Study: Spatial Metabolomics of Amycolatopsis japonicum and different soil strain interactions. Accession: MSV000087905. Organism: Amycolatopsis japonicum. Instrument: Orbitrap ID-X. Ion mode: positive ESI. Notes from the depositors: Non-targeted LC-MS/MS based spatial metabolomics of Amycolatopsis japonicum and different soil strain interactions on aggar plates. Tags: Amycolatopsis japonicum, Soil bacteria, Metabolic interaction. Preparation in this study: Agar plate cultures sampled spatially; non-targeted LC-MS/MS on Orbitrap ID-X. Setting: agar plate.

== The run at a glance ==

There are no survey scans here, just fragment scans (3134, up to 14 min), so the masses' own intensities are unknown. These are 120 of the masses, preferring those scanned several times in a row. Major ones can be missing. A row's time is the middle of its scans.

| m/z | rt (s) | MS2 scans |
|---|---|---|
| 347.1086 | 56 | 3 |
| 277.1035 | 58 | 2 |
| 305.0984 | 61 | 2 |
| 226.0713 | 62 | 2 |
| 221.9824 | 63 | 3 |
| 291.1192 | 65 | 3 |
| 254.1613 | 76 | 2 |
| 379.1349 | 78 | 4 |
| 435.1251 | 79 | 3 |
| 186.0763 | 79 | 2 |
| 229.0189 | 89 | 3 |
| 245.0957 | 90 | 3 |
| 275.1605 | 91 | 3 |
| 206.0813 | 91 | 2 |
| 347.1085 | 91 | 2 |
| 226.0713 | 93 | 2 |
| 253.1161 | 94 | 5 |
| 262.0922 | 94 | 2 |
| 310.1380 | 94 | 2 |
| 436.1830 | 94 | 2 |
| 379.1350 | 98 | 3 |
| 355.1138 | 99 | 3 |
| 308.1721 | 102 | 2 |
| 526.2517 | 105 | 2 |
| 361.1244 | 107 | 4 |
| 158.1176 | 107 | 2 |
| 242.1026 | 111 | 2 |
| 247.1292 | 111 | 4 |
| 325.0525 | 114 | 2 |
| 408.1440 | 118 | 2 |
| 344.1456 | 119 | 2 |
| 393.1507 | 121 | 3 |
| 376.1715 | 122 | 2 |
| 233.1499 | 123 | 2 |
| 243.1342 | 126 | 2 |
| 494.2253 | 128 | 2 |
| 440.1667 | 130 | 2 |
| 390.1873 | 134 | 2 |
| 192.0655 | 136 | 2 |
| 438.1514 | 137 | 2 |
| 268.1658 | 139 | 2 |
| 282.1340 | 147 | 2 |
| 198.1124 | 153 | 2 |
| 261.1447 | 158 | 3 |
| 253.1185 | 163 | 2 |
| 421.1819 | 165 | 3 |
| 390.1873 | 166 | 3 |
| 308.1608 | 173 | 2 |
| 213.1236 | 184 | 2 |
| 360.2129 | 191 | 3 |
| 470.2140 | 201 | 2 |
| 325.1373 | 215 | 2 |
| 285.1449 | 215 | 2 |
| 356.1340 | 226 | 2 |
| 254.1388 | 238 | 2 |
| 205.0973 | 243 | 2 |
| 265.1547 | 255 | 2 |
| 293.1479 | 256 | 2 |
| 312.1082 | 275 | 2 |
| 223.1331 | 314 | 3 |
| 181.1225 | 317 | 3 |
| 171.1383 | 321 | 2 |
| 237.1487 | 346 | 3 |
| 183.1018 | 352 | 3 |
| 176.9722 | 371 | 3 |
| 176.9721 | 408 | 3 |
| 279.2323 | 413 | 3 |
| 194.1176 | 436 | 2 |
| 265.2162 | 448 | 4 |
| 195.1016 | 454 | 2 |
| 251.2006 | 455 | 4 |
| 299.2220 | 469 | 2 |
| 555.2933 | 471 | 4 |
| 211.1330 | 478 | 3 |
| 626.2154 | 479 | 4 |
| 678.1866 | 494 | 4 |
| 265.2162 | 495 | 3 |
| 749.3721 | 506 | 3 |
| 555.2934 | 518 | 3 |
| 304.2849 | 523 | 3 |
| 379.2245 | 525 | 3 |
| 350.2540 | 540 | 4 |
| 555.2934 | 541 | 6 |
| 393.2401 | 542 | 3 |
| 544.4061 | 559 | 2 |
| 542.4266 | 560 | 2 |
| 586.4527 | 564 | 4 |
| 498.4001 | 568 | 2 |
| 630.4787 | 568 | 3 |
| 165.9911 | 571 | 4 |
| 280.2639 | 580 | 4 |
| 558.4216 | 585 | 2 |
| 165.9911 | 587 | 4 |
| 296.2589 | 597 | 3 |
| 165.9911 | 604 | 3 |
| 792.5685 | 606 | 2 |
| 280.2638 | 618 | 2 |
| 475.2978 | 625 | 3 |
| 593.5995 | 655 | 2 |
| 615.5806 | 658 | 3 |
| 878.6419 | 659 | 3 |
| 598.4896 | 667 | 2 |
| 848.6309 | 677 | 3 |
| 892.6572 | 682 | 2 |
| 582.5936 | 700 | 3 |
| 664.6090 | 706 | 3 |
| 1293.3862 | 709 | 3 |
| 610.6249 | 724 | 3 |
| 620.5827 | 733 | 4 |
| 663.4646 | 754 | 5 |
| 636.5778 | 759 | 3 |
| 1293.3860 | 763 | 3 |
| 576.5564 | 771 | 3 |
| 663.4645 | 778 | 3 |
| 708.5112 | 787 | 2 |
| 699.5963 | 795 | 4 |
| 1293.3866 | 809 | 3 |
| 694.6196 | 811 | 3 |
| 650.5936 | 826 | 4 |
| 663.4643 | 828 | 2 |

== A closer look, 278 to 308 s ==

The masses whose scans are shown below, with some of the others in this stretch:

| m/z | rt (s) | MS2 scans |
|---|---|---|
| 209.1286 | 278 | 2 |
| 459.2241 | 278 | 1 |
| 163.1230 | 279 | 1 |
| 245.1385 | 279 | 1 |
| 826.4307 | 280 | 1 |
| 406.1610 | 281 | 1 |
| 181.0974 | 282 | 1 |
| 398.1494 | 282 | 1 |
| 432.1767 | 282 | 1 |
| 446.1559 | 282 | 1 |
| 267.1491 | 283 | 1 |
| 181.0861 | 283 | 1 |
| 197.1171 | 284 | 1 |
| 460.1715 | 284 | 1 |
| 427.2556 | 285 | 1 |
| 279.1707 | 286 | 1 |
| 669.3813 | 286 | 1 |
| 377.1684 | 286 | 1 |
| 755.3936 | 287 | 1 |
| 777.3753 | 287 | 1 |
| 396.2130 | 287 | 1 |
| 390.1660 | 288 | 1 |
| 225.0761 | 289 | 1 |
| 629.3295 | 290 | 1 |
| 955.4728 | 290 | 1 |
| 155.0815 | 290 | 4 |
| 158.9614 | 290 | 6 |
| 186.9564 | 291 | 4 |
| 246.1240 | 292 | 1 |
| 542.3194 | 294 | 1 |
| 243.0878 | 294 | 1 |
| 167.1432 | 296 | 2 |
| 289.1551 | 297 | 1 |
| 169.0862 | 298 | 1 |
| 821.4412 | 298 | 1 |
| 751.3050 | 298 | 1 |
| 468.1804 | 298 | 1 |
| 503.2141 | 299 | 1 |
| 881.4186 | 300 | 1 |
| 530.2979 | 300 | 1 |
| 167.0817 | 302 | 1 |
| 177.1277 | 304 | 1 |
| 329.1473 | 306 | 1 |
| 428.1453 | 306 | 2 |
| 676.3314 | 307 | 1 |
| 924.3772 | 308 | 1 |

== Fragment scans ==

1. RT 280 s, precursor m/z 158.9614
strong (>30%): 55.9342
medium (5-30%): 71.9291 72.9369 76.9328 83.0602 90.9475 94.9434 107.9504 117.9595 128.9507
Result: Likely salt cluster ion. Confidence 0.80.

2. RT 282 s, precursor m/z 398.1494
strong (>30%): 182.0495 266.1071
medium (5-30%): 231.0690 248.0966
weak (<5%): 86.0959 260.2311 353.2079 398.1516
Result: [M+H]+ of C16H23N5O5S, probably 2-Methylthioribosyl-trans-zeatin, CSc1nc(NCC=C(C)CO)c2ncn(C3OC(CO)C(O)C3O)c2n1. Confidence 0.71.
Fragment ions: 182.0495 C6H8N5S+; 248.0966 C11H14N5S+; 266.1071 C11H16N5OS+ from *n1cnc2c(NCC=C(C)CO)nc(SC)nc21; 398.1516 C16H24N5O5S+ precursor
Possible structures for C16H23N5O5S [M+H]+ (probability): 2-Methylthioribosyl-trans-zeatin, CSc1nc(NCC=C(C)CO)c2ncn(C3OC(CO)C(O)C3O)c2n1, p=0.71; other, p=0.29

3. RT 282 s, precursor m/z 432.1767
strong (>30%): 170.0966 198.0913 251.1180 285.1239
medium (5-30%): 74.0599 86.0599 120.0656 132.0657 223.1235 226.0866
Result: Formula C21H25N3O7 ([M+H]+), rings plus double bonds: 11. No structure assigned.
Fragment ions: 74.0599 C3H8NO+; 86.0599 C4H8NO+; 120.0656 C4H10NO3+; 132.0657 C5H10NO3+; 170.0966 C12H12N+; 198.0913 C13H12NO+; 223.1235 C15H15N2+; 226.0866 C14H12NO2+; 251.1180 C16H15N2O+; 285.1239 C16H17N2O3+

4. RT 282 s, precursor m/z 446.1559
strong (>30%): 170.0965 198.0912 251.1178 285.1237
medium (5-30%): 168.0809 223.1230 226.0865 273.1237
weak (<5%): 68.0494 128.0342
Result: Ranked ion formulas (unconfirmed): C21H24N3O8+, score 0.75. The first would be C21H23N3O8 as [M+H]+. Under C21H24N3O8+: fragment formulas: 285.1237 C16H17N2O3+, 273.1237 C15H17N2O3+, 251.1178 C16H15N2O+, 226.0865 C14H12NO2+, 223.1230 C15H15N2+, 198.0912 C13H12NO+, 170.0965 C12H12N+, 168.0809 C12H10N+, 128.0342 C5H6NO3+, 68.0494 C4H6N+.

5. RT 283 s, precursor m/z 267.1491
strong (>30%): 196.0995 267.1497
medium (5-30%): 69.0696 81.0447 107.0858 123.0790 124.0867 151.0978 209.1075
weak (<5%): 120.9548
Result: Tentative composition C17H19N2O+. Confidence 0.61.
Fragment ions: 69.0696 C5H9+; 81.0447 C4H5N2+; 107.0858 C8H11+; 196.0995 C13H12N2+•; 209.1075 C14H13N2+ loss of C3H6O; 267.1497 C17H19N2O+ precursor

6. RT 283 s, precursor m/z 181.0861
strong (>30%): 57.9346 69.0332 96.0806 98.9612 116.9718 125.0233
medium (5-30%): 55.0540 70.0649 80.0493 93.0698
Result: Neutral losses: C4H8 to 125.0233. Small ions: 125.0233 C6H5O3+, 93.0698 C7H9+, 70.0649 C4H8N+, 69.0332 C4H5O+, 55.0540 C4H7+.

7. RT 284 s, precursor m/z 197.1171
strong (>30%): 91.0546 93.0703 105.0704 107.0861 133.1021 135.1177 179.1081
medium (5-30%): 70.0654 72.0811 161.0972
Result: Small ions: 105.0704 C8H9+, 93.0703 C7H9+, 91.0546 C7H7+, 72.0811 C4H10N+.

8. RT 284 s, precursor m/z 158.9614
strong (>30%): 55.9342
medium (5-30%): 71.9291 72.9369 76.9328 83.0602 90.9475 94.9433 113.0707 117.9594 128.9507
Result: Likely salt cluster ion. Confidence 0.80.

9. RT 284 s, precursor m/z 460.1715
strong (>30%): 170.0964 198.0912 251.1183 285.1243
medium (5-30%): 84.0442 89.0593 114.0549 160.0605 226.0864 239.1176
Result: C22H26N3O8+ fits the precursor's mass; [M+H]+ of C22H25N3O8. Structure not assigned.
Fragment ions: 84.0442 C4H6NO+; 89.0593 C4H9O2+; 114.0549 C5H8NO2+; 160.0605 C6H10NO4+; 170.0964 C12H12N+; 198.0912 C13H12NO+; 226.0864 C14H12NO2+; 239.1176 C15H15N2O+; 251.1183 C16H15N2O+; 285.1243 C16H17N2O3+

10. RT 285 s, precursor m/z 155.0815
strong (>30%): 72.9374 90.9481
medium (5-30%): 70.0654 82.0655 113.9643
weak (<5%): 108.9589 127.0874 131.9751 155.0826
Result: Tentative composition C7H11N2O2+. Much of the strong signal is not assigned to this ion.

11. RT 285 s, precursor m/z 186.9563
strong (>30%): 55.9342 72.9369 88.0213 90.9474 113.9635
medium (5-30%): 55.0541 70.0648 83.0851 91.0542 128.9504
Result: Likely inorganic or metal-containing ion. Confidence 0.80.

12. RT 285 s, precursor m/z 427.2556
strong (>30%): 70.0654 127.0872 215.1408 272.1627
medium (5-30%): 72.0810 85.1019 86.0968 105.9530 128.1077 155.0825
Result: Likely formula C20H34N4O6 ([M+H]+, ion C20H35N4O6+). Confidence 0.84.
Fragment ions: 70.0654 C4H8N+; 72.0810 C4H10N+; 85.1019 C6H13+; 86.0968 C5H12N+; 127.0872 C6H11N2O+; 128.1077 C7H14NO+; 215.1408 C13H17N3+•
Possible structures for C20H34N4O6 [M+H]+ (probability): CC(=O)NC(CC(C)C)C(=O)NCC(=O)N1CCCC1C(=O)NC(C(=O)O)C(C)C (in silico), p=0.12; other, p=0.88

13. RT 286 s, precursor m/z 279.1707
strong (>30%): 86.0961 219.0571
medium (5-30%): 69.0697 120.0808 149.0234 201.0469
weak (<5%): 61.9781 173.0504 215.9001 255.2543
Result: Likely formula C15H22N2O3 ([M+H]+, ion C15H23N2O3+). Confidence 0.99.
Fragment ions: 69.0697 C5H9+; 86.0961 C5H12N+; 120.0808 C8H10N+; 149.0234 C8H5O3+
Possible structures for C15H22N2O3 [M+H]+ (probability): H-Ile-Phe, CCC(C)C(N)C(=O)NC(Cc1ccccc1)C(=O)O, p=0.10; H-Leu-Phe-OH, CC(C)CC(N)C(=O)NC(Cc1ccccc1)C(=O)O, p=0.05; other, p=0.85

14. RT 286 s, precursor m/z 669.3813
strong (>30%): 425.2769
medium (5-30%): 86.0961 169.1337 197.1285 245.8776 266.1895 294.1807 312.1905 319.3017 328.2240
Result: Small ions: 169.1337 C9H17N2O+, 86.0961 C5H12N+.

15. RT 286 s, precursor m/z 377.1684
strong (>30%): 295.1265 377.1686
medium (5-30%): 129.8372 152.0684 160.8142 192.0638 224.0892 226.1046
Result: Ranked ion formulas (unconfirmed): C17H26N2NaO6+, score 0.18.

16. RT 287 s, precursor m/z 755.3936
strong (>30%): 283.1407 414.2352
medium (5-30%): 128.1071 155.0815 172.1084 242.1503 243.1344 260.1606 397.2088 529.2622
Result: Small ions: 155.0815 C7H11N2O2+, 128.1071 C7H14NO+.

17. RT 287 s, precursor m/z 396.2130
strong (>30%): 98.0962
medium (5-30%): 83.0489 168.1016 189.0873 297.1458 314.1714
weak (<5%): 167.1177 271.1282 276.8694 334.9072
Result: Ranked ion formulas (unconfirmed): C19H30N3O6+, score 0.80. The first would be C19H29N3O6 as [M+H]+. Under C19H30N3O6+: fragment formulas: 314.1714 C14H24N3O5+, 189.0873 C7H13N2O4+, 168.1016 C9H14NO2+, 167.1177 C9H15N2O+, 98.0962 C6H12N+, 83.0489 C5H7O+.

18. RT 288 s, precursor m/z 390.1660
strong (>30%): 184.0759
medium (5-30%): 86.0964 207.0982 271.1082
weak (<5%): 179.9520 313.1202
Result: Ranked ion formulas (unconfirmed): C19H24N3O6+, score 0.80. The first would be C19H23N3O6 as [M+H]+. Under C19H24N3O6+: assigned ions: 271.1082 C15H15N2O3+, 207.0982 C7H15N2O5+, 184.0759 C12H10NO+, 86.0964 C5H12N+.

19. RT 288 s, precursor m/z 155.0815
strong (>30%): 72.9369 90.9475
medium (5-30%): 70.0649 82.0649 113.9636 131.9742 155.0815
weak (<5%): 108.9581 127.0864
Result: Tentative composition C7H11N2O2+. Much of the strong signal is not assigned to this ion.

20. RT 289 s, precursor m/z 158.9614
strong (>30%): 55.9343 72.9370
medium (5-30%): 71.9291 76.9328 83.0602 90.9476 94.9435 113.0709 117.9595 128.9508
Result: Likely salt cluster ion. Confidence 0.80.

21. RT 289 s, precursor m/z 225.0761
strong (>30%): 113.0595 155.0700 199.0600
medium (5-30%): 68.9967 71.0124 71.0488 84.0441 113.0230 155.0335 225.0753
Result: Ion formula C11H13O5+; adduct and structure open. Confidence 0.99.
Fragment ions: 68.9967 C3HO2+; 71.0124 C3H3O2+; 71.0488 C4H7O+; 113.0230 C5H5O3+; 113.0595 C6H9O2+; 155.0335 C7H7O4+ loss of C4H6O; 155.0700 C8H11O3+ loss of C3H2O2; 199.0600 C9H11O5+ loss of C2H2; 225.0753 C11H13O5+ precursor

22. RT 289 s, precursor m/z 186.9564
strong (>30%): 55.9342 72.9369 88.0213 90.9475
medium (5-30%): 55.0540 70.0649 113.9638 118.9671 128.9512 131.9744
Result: Likely inorganic or metal-containing ion. Confidence 0.80.

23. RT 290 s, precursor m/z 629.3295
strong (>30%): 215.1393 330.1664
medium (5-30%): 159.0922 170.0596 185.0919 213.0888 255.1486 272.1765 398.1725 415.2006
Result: Tentative composition C31H45N6O8+. Confidence 0.51.
Fragment ions: 159.0922 C10H11N2+; 170.0596 C11H8NO+; 185.0919 C8H13N2O3+; 213.0888 C10H9N6+; 215.1393 C10H19N2O3+; 255.1486 C16H19N2O+; 272.1765 C16H22N3O+; 330.1664 C14H24N3O6+; 398.1725 C23H26O6+•

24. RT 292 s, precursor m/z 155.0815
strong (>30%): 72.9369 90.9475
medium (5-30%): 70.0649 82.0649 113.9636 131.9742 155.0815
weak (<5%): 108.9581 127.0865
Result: Tentative composition C7H11N2O2+. Much of the strong signal is not assigned to this ion.

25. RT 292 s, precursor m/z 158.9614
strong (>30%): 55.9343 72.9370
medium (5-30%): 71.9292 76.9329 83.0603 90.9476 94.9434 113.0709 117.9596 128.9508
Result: Likely salt cluster ion. Confidence 0.80.

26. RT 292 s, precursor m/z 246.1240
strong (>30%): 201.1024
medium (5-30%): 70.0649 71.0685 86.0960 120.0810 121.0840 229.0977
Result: Likely formula C13H15N3O2 ([M+H]+, ion C13H16N3O2+). Confidence 0.86.
Fragment ions: 70.0649 C4H8N+; 86.0960 C5H12N+; 120.0810 C8H10N+; 201.1024 C12H13N2O+ loss of CH3NO; 229.0977 C13H13N2O2+ loss of NH3

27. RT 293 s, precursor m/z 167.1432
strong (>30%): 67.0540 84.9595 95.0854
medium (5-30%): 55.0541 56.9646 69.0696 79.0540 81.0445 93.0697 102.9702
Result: Ion formula C11H19O+; adduct and structure open. Confidence 0.99.
Fragment ions: 55.0541 C4H7+; 67.0540 C5H7+; 69.0696 C5H9+ loss of C6H10O; 79.0540 C6H7+ loss of C5H12O; 93.0697 C7H9+ loss of C4H10O; 95.0854 C7H11+ loss of C4H8O
Possible structures for C11H18O [M+H]+ (probability): undec-1-yn-5-one, C#CCCC(=O)CCCCCC, p=0.30; other, p=0.70

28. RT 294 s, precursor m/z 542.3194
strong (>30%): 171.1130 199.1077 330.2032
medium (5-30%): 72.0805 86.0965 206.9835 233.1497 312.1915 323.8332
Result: Likely formula C25H43N5O8 ([M+H]+, ion C25H44N5O8+). Confidence 0.98.
Fragment ions: 72.0805 C4H10N+; 86.0965 C5H12N+; 171.1130 C8H15N2O2+; 199.1077 C9H15N2O3+; 233.1497 C10H21N2O4+; 312.1915 C15H26N3O4+; 330.2032 C15H28N3O5+

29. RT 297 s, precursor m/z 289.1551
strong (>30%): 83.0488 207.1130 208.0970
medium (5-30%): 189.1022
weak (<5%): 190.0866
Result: Likely formula C16H20N2O3 ([M+H]+, ion C16H21N2O3+). Confidence 0.72.
Fragment ions: 83.0488 C5H7O+; 189.1022 C11H13N2O+; 190.0866 C11H12NO2+ loss of C5H9NO; 207.1130 C11H15N2O2+ loss of C5H6O; 208.0970 C11H14NO3+ loss of C5H7N

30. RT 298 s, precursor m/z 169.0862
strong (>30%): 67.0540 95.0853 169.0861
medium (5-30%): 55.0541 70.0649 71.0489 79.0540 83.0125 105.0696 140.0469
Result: Neutral losses: CH2O2 + H2O to 105.0696, C2H2O3 to 95.0853. Small ions: 105.0696 C8H9+, 95.0853 C7H11+, 83.0125 C4H3O2+, 79.0540 C6H7+, 71.0489 C4H7O+, 67.0540 C5H7+, 55.0541 C4H7+.

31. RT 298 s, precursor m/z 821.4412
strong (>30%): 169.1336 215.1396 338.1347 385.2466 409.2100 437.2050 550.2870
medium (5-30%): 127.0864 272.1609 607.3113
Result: Likely formula C38H60N8O12 ([M+H]+, ion C38H61N8O12+). Confidence 0.90.
Fragment ions: 127.0864 C6H11N2O+; 169.1336 C9H17N2O+; 215.1396 C10H19N2O3+; 385.2466 C19H29N8O+; 409.2100 C20H25N8O2+; 437.2050 C21H25N8O3+; 607.3113 C32H47O11+
Possible structures for C38H60N8O12 [M+H]+ (probability): CC(C)CC(NC(=O)C(NC(=O)C1CCCN1C(=O)C(CCC(=O)O)NC(=O)C1CCC(=O)N1)C(C)C)C(=O)NCC(=O)N1CCCC1C(=O)NC(C(=O)O)C(C)C (in silico), p=0.20; other, p=0.80

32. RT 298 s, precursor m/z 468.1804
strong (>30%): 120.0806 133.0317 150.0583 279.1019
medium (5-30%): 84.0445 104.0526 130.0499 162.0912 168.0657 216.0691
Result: Likely formula C21H29N3O7S ([M+H]+, ion C21H30N3O7S+). Confidence 0.99. Class: Carboxylic acids and derivatives.
Fragment ions: 84.0445 C4H6NO+; 104.0526 C4H10NS+; 120.0806 C8H10N+; 130.0499 C5H8NO3+; 133.0317 C5H9O2S+; 150.0583 C5H12NO2S+; 162.0912 C10H12NO+; 168.0657 C8H10NO3+; 216.0691 C9H14NO3S+; 279.1019 C18H15O3+
Possible structures for C21H29N3O7S [M+H]+ (probability): CSCCC(NC(=O)CCC(NC(=O)C(Cc1ccccc1)NC(C)=O)C(=O)O)C(=O)O (in silico), p=0.22; other, p=0.78

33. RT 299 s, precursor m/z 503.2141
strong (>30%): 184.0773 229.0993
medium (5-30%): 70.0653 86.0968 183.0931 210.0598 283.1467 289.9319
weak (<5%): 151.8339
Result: Small ions: 86.0968 C5H12N+, 70.0653 C4H8N+.

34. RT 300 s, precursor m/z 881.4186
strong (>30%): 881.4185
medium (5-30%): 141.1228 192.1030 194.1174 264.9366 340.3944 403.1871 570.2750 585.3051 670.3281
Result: Tentative composition C45H61N4O14+. Confidence 0.63.
Fragment ions: 194.1174 C11H16NO2+; 340.3944 C23H50N+; 403.1871 C21H27N2O6+; 570.2750 C24H44NO14+; 670.3281 C42H44N3O5+; 881.4185 C45H61N4O14+ precursor
Possible structures for C45H60N4O14 [M+H]+ (probability): precorrin-8X, CC1=C2N=C(CC3(C)N=C(C(CCC(=O)O)=C3C)C(C)C3=NC(C(CC(=O)O)C3(C)CCC(=O)O)C3(C)N=C1C(CCC(=O)O)C3(C)CC(=O)O)C(CCC(=O)O)C2(C)CC(=O)O, p=0.20; CC1=C2N=C(C=C3NC(=C(C)C4=NC(C)(C5N=C1C(C)(CCC(=O)O)C5CC(=O)O)C(C)(CC(=O)O)C4CCC(=O)O)C(C)(CC(=O)O)C3CCC(=O)O)C(C)(C)C2CCC(=O)O, p=0.07; CC1=C2NC(=C(CCC(=O)O)C2(C)CC(=O)O)CC2(C)N=C(C(CCC(=O)O)=C2C)C(C)C2=NC(C(CC(=O)O)C2(C)CCC(=O)O)C2(C)N=C1C(CCC(=O)O)C2(C)CC(=O)O, p=0.05; other, p=0.68

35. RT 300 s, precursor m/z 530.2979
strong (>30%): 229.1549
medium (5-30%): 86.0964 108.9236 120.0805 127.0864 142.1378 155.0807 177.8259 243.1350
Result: Ion formula C27H40N5O6+; adduct and structure open. Confidence 1.00.
Fragment ions: 86.0964 C5H12N+; 120.0805 C8H10N+; 127.0864 C6H11N2O+; 155.0807 C7H11N2O2+; 229.1549 C11H21N2O3+

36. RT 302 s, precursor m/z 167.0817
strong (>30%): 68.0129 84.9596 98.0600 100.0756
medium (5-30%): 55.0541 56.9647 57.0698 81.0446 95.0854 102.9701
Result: Tentative composition C8H11N2O2+. Confidence 0.78.
Fragment ions: 55.0541 C4H7+; 57.0698 C4H9+; 68.0129 C3H2NO+ loss of C5H9NO; 81.0446 C4H5N2+ loss of C4H6O2; 95.0854 C7H11+ loss of CN2O2; 98.0600 C5H8NO+ loss of C3H3NO; 100.0756 C5H10NO+ loss of C3HNO

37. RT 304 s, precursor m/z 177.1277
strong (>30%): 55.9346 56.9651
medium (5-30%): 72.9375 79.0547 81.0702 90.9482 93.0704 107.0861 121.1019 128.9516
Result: Tentative composition C12H17O+. Much of the strong signal is not assigned to this ion.

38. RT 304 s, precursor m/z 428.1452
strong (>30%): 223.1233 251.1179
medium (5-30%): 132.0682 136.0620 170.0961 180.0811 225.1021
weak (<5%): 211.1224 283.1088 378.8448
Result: Ranked ion formulas (unconfirmed): C13H26N5O9S+, score 0.14. Small ions: 170.0961 C12H12N+, 136.0620 C5H6N5+.

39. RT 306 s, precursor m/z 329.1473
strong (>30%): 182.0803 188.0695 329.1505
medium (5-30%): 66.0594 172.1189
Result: Likely formula C16H22N2O4 ([M+Na]+, ion C16H22N2NaO4+). A better scan would help confirm this. Confidence 0.93.
Fragment ions: 182.0803 C9H12NO3+; 188.0695 C11H10NO2+; 329.1505 C16H22N2NaO4+ precursor
Possible structures for C16H22N2O4 [M+Na]+ (probability): Acetyl-valyl-phenylalanine, CC(=O)NC(C(=O)NC(Cc1ccccc1)C(=O)O)C(C)C, p=0.25; other, p=0.75

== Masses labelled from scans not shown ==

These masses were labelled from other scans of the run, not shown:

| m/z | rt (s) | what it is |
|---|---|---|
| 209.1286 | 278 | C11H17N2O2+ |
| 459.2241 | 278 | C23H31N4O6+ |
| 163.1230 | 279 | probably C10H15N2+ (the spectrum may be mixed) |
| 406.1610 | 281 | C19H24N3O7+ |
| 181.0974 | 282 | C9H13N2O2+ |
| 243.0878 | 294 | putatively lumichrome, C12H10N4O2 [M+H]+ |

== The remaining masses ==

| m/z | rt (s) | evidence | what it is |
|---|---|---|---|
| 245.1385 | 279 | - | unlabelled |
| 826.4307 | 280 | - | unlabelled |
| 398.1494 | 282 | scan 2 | likely 2-Methylthioribosyl-trans-zeatin, C16H23N5O5S [M+H]+ |
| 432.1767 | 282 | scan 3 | probably C21H25N3O7 [M+H]+ |
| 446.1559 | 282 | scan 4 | unlabelled |
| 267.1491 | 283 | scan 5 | tentatively C17H19N2O+ |
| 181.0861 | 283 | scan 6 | unlabelled |
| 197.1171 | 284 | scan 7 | unlabelled |
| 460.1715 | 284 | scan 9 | probably C22H25N3O8 [M+H]+ |
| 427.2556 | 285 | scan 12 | probably C20H34N4O6 [M+H]+ |
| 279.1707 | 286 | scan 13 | probably C15H22N2O3 [M+H]+ |
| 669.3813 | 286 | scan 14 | unlabelled |
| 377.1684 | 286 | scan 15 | unlabelled |
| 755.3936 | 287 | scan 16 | unlabelled |
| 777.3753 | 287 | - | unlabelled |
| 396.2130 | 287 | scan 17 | unlabelled |
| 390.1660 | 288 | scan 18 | unlabelled |
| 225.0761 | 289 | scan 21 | C11H13O5+ |
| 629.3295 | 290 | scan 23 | tentatively C31H45N6O8+ |
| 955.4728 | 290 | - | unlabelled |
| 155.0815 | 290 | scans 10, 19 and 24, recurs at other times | tentatively C7H11N2O2+ (the spectrum may be mixed) (perhaps background, or a peak's tail) |
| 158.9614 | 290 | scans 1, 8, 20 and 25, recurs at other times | probably a salt cluster ion (perhaps background, or a peak's tail) |
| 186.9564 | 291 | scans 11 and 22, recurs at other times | probably an inorganic or metal-containing ion (perhaps background, or a peak's tail) |
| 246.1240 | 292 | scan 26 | probably C13H15N3O2 [M+H]+ |
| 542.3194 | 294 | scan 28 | probably C25H43N5O8 [M+H]+ |
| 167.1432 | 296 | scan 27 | C11H19O+ |
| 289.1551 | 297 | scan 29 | probably C16H20N2O3 [M+H]+ |
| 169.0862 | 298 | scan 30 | unlabelled |
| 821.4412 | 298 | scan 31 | probably C38H60N8O12 [M+H]+ |
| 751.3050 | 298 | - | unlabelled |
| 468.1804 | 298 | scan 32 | probably C21H29N3O7S [M+H]+ |
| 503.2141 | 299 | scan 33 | unlabelled |
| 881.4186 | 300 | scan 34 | tentatively C45H61N4O14+ |
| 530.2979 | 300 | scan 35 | C27H40N5O6+ |
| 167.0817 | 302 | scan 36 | tentatively C8H11N2O2+ |
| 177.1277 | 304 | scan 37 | tentatively C12H17O+ (the spectrum may be mixed) |
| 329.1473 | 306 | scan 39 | probably C16H22N2O4 [M+Na]+ |
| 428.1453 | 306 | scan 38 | unlabelled |
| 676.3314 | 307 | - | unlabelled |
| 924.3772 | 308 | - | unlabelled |